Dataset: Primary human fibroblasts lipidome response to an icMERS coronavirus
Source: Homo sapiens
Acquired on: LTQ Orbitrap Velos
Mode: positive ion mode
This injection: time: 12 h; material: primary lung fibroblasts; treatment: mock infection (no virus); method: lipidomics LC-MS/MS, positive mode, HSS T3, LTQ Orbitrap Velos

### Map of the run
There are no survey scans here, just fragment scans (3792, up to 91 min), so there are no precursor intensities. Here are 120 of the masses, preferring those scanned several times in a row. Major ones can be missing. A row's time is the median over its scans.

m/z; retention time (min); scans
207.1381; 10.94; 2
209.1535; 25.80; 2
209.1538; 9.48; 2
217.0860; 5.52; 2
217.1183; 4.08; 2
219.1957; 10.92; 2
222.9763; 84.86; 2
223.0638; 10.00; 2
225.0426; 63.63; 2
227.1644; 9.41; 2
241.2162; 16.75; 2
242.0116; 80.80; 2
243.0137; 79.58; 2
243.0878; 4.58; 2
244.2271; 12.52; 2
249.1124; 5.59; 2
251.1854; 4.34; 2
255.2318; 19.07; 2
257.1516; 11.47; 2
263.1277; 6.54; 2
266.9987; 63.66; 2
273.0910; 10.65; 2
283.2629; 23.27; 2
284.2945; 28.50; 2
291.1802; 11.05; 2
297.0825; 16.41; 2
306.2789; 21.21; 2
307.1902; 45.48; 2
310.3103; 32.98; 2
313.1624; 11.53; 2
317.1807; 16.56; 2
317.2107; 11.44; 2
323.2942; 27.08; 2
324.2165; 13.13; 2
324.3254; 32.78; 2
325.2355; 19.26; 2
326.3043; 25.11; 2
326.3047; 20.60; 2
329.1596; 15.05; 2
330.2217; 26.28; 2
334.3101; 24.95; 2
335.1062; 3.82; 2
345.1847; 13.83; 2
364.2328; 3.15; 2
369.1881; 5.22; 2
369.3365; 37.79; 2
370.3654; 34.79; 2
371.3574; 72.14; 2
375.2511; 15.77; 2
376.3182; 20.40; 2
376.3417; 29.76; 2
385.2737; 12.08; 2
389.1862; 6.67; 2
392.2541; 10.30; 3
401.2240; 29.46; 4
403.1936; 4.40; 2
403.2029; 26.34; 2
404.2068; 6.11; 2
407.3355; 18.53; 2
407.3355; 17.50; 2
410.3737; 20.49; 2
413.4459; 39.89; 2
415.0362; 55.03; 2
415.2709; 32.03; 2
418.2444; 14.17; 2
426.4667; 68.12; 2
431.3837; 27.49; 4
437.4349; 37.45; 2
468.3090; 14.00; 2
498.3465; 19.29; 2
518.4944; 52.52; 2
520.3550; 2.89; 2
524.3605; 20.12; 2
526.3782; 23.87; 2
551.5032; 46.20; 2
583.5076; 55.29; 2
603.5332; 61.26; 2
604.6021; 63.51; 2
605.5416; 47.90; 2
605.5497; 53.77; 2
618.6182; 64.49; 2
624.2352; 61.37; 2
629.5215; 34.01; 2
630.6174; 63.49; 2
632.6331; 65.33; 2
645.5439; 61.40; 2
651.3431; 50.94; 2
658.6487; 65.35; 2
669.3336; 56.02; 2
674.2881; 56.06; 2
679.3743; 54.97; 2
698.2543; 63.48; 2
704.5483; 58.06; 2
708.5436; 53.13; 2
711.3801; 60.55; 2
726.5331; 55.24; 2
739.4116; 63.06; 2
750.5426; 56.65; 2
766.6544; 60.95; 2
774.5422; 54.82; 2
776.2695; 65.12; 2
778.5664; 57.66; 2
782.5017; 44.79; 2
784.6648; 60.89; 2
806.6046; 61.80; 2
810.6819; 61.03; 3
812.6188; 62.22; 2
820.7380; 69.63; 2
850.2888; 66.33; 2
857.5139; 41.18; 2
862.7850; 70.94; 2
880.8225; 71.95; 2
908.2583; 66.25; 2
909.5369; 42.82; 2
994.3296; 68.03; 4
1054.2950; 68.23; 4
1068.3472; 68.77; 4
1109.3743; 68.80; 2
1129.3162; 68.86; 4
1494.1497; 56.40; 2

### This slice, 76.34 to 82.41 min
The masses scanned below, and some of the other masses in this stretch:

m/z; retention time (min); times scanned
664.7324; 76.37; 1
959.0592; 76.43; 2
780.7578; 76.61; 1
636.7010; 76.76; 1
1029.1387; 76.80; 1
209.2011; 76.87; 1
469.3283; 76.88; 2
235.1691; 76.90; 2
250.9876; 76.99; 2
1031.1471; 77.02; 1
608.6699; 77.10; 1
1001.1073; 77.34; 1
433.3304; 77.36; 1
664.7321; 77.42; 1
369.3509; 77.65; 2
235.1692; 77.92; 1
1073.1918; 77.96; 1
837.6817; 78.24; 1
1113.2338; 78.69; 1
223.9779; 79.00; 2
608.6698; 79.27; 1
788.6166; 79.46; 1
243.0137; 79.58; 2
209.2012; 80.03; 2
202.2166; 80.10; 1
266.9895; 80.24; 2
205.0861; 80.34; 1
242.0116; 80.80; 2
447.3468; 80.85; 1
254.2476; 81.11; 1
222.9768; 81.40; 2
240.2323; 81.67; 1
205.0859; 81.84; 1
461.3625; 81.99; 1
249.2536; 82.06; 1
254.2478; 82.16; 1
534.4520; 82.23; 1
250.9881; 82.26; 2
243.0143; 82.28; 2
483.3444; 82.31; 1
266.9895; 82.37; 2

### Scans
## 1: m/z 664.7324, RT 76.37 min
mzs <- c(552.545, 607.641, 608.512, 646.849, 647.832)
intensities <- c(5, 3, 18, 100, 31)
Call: Likely inorganic or metal-containing ion.

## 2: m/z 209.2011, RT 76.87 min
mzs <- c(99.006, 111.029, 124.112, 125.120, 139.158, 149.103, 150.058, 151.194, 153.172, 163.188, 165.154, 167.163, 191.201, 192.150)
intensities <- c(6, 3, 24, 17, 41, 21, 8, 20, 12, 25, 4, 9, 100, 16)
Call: Ion formula C13H25N2+; adduct and structure open. A better scan would help confirm this. Much of the strong signal is not assigned to this ion.

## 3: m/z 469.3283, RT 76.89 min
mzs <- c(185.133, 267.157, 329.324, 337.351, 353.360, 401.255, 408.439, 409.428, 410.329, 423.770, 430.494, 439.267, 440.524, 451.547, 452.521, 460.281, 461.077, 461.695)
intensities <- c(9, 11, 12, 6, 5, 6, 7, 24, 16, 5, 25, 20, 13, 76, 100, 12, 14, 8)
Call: Ion formula probably C28H46NaO4+. A better scan would help confirm this. Much of the strong signal is not assigned to this ion.

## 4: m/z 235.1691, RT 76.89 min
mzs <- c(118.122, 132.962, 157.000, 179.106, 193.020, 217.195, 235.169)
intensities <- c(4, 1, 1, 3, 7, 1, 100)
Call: Precursor loses C4H8 to 179.106. Ion formula probably C15H23O2+. The call may need more than this one scan.

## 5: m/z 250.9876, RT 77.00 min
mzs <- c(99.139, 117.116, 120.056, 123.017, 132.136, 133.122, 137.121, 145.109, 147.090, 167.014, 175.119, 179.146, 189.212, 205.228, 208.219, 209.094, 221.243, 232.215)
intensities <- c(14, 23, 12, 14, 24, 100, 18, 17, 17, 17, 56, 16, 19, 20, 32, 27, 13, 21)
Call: Likely inorganic or metal-containing ion. A better scan would help confirm this.

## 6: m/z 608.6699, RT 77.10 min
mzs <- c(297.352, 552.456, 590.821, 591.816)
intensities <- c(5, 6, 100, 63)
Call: Likely inorganic or metal-containing ion. A better scan would help confirm this.

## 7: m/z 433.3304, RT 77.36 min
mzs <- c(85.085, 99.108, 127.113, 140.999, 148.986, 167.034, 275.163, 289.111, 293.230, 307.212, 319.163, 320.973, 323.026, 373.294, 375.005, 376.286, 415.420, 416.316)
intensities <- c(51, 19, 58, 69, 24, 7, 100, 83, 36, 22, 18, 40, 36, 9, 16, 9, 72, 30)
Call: Ion formula probably C27H45O4+. Much of the strong signal is not assigned to this ion.

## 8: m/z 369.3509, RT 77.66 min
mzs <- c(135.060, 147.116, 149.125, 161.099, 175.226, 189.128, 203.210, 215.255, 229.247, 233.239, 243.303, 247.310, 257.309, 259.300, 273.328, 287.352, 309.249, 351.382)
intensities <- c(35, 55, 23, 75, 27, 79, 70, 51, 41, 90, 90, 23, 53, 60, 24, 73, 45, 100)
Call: Ion formula C27H45+; adduct and structure open. A better scan would help confirm this. Much of the strong signal is not assigned to this ion.

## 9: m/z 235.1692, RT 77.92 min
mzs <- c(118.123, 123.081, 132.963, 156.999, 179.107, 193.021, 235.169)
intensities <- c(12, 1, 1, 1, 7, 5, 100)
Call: Precursor loses C4H8 to 179.107.

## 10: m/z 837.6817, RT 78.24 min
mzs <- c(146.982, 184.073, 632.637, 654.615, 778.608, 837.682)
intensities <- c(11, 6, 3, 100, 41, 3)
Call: Precursor loses C3H9N to 778.608. Probably SM 42:1;O2, C47H95N2O6P, as [M+Na]+.

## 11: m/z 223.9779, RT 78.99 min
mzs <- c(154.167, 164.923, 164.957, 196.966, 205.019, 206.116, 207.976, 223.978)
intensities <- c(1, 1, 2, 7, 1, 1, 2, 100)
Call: Likely inorganic or metal-containing ion.

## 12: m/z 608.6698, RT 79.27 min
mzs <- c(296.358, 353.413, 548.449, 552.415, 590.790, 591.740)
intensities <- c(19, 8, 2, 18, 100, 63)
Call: Likely inorganic or metal-containing ion.

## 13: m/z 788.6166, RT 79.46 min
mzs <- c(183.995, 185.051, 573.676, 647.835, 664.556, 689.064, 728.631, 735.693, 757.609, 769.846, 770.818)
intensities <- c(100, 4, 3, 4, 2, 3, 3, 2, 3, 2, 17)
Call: Tentatively the lipid PC 36:1 (C44H86NO8P, [M+H]+).

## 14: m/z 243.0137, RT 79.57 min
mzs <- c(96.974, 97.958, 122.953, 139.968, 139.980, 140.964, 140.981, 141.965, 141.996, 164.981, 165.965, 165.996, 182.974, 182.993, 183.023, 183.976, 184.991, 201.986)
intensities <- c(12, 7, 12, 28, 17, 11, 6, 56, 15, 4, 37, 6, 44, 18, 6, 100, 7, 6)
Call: Likely inorganic or metal-containing ion.

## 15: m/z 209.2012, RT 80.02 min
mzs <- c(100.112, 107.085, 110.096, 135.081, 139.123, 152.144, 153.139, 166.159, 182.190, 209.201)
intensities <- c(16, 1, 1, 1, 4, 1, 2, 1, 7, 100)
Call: C13H25N2+; most likely C13H24N2 as [M+H]+. No structure assigned.

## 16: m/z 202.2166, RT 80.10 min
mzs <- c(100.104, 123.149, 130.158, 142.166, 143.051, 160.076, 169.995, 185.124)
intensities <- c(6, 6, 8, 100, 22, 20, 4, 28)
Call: Ion formula probably C12H28NO+. A better scan would help confirm this. Much of the strong signal is not assigned to this ion.

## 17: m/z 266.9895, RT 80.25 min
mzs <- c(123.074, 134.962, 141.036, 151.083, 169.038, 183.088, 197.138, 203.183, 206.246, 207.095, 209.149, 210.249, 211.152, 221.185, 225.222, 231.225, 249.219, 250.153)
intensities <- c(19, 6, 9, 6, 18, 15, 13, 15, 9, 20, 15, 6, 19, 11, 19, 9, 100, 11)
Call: Likely inorganic or metal-containing ion. A better scan would help confirm this.

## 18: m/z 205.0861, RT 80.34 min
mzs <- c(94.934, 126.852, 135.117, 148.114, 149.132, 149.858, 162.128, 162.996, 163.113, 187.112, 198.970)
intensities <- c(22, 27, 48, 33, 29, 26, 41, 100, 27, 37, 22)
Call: No annotation.

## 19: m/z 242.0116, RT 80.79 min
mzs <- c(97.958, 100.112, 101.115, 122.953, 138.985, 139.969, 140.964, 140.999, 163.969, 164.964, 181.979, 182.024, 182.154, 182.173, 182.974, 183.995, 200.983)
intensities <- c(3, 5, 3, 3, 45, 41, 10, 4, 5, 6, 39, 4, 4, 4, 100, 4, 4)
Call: Likely inorganic or metal-containing ion.

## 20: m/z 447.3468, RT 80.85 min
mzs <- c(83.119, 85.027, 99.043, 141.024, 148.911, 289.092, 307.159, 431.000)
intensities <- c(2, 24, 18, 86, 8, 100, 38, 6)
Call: Ion formula probably C28H47O4+. A better scan would help confirm this. Much of the strong signal is not assigned to this ion.

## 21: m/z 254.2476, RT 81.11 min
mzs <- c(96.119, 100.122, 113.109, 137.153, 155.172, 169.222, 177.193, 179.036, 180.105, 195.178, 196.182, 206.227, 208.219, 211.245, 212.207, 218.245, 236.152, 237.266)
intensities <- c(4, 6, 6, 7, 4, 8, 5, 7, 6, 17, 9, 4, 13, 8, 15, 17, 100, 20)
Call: Ion formula probably C16H32NO+. A better scan would help confirm this. Much of the strong signal is not assigned to this ion.

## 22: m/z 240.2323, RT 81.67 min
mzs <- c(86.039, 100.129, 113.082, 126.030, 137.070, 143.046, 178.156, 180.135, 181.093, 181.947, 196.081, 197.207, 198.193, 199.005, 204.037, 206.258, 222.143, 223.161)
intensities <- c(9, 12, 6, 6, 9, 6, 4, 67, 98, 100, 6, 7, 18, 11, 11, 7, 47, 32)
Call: Ion formula probably C15H30NO+. A better scan would help confirm this. Much of the strong signal is not assigned to this ion.

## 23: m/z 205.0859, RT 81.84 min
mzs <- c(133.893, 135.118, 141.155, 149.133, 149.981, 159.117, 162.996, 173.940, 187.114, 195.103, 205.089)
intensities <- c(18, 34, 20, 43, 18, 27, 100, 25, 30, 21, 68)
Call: No annotation.

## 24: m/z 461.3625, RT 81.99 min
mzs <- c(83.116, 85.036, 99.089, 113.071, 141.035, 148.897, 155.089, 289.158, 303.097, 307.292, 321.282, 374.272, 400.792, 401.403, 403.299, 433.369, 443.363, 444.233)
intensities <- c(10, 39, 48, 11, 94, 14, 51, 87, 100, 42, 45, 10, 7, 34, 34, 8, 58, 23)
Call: Ion formula probably C29H49O4+. A better scan would help confirm this. Much of the strong signal is not assigned to this ion.

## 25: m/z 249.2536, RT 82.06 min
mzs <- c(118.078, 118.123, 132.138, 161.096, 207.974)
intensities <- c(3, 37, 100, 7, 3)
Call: By mass alone: 132.138 C7H18NO+, 118.123 C6H16NO+.

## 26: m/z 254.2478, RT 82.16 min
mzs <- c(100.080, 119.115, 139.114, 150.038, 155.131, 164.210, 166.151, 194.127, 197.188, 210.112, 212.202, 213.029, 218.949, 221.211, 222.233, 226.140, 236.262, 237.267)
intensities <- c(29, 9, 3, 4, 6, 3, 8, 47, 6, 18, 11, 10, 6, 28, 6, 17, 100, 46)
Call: Precursor loses C3H6 to 212.202. Ion formula probably C16H32NO+. A better scan would help confirm this. Much of the strong signal is not assigned to this ion.

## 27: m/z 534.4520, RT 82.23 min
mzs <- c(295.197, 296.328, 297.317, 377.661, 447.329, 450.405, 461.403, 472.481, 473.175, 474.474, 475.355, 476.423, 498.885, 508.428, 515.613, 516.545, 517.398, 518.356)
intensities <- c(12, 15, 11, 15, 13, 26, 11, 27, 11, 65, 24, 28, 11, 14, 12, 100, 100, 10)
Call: Ion formula probably C33H60NO4+. A better scan would help confirm this. Much of the strong signal is not assigned to this ion.

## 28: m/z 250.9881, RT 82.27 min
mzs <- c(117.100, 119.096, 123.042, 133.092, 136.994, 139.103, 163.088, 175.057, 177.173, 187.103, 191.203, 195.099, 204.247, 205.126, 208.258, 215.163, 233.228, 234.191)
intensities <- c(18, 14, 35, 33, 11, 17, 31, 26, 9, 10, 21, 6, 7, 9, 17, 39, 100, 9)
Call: Likely inorganic or metal-containing ion. A better scan would help confirm this.

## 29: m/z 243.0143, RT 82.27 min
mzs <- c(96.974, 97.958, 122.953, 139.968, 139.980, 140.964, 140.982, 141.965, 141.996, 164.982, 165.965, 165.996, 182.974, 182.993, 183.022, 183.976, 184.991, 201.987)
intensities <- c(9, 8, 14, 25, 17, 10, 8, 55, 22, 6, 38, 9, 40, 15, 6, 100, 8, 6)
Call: Likely inorganic or metal-containing ion.

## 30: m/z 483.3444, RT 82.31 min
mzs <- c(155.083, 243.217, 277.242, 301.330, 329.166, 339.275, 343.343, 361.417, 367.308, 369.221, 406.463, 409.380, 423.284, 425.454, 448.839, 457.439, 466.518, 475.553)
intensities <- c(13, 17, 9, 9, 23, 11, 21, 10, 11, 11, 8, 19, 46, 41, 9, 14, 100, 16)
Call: Ion formula probably C29H48NaO4+. This ion alone may not settle the call. Much of the strong signal is not assigned to this ion.

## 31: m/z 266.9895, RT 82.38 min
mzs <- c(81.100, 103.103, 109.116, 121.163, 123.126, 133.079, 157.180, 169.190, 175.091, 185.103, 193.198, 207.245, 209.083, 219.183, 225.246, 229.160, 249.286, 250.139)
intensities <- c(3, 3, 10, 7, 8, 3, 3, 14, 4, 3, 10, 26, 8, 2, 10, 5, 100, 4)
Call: Likely inorganic or metal-containing ion. A better scan would help confirm this.

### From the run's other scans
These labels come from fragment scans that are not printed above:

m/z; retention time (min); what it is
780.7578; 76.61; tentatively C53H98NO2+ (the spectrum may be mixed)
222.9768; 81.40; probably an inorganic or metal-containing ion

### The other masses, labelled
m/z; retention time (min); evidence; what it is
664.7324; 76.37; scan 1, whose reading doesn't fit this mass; unknown
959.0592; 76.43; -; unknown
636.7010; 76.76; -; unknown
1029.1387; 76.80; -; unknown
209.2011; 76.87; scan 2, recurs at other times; probably C13H25N2+ (the spectrum may be mixed) (perhaps background, or a peak's tail)
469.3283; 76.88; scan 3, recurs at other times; tentatively C28H46NaO4+ (the spectrum may be mixed) (perhaps background, or a peak's tail)
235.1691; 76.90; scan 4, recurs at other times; tentatively C15H23O2+ (perhaps background, or a peak's tail)
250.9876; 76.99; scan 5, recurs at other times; probably an inorganic or metal-containing ion (perhaps background, or a peak's tail)
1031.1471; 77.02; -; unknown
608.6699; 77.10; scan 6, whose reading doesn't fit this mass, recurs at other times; unknown (perhaps background, or a peak's tail)
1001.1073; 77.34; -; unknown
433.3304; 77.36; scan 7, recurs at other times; tentatively C27H45O4+ (the spectrum may be mixed) (perhaps background, or a peak's tail)
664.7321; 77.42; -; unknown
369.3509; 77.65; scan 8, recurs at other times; probably C27H45+ (the spectrum may be mixed) (perhaps background, or a peak's tail)
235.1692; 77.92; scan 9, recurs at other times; unknown (perhaps background, or a peak's tail)
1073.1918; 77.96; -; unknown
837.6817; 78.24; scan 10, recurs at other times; likely SM 42:1;O2, C47H95N2O6P [M+Na]+ (perhaps background, or a peak's tail)
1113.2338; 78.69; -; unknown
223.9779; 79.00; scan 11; probably an inorganic or metal-containing ion
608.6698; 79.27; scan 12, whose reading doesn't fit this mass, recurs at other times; unknown (perhaps background, or a peak's tail)
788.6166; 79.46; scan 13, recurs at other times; tentatively PC 36:1, C44H86NO8P [M+H]+ (perhaps background, or a peak's tail)
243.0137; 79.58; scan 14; probably an inorganic or metal-containing ion
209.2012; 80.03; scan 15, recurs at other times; probably C13H24N2 [M+H]+ (perhaps background, or a peak's tail)
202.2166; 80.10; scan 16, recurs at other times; tentatively C12H28NO+ (the spectrum may be mixed) (perhaps background, or a peak's tail)
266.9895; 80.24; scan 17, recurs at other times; probably an inorganic or metal-containing ion (perhaps background, or a peak's tail)
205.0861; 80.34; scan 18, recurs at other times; unknown (perhaps background, or a peak's tail)
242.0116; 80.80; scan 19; probably an inorganic or metal-containing ion
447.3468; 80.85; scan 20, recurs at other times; tentatively C28H47O4+ (the spectrum may be mixed) (perhaps background, or a peak's tail)
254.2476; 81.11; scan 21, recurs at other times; tentatively C16H32NO+ (the spectrum may be mixed) (perhaps background, or a peak's tail)
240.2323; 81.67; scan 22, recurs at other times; tentatively C15H30NO+ (the spectrum may be mixed) (perhaps background, or a peak's tail)
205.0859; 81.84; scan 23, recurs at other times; unknown (perhaps background, or a peak's tail)
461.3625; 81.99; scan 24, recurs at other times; tentatively C29H49O4+ (the spectrum may be mixed) (perhaps background, or a peak's tail)
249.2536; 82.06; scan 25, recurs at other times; unknown (perhaps background, or a peak's tail)
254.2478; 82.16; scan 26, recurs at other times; tentatively C16H32NO+ (the spectrum may be mixed) (perhaps background, or a peak's tail)
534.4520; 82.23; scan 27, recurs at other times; tentatively C33H60NO4+ (the spectrum may be mixed) (perhaps background, or a peak's tail)
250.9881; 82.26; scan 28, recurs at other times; probably an inorganic or metal-containing ion (perhaps background, or a peak's tail)
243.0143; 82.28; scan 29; probably an inorganic or metal-containing ion
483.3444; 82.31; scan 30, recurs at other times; tentatively C29H48NaO4+ (the spectrum may be mixed) (perhaps background, or a peak's tail)
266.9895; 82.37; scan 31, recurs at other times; probably an inorganic or metal-containing ion (perhaps background, or a peak's tail)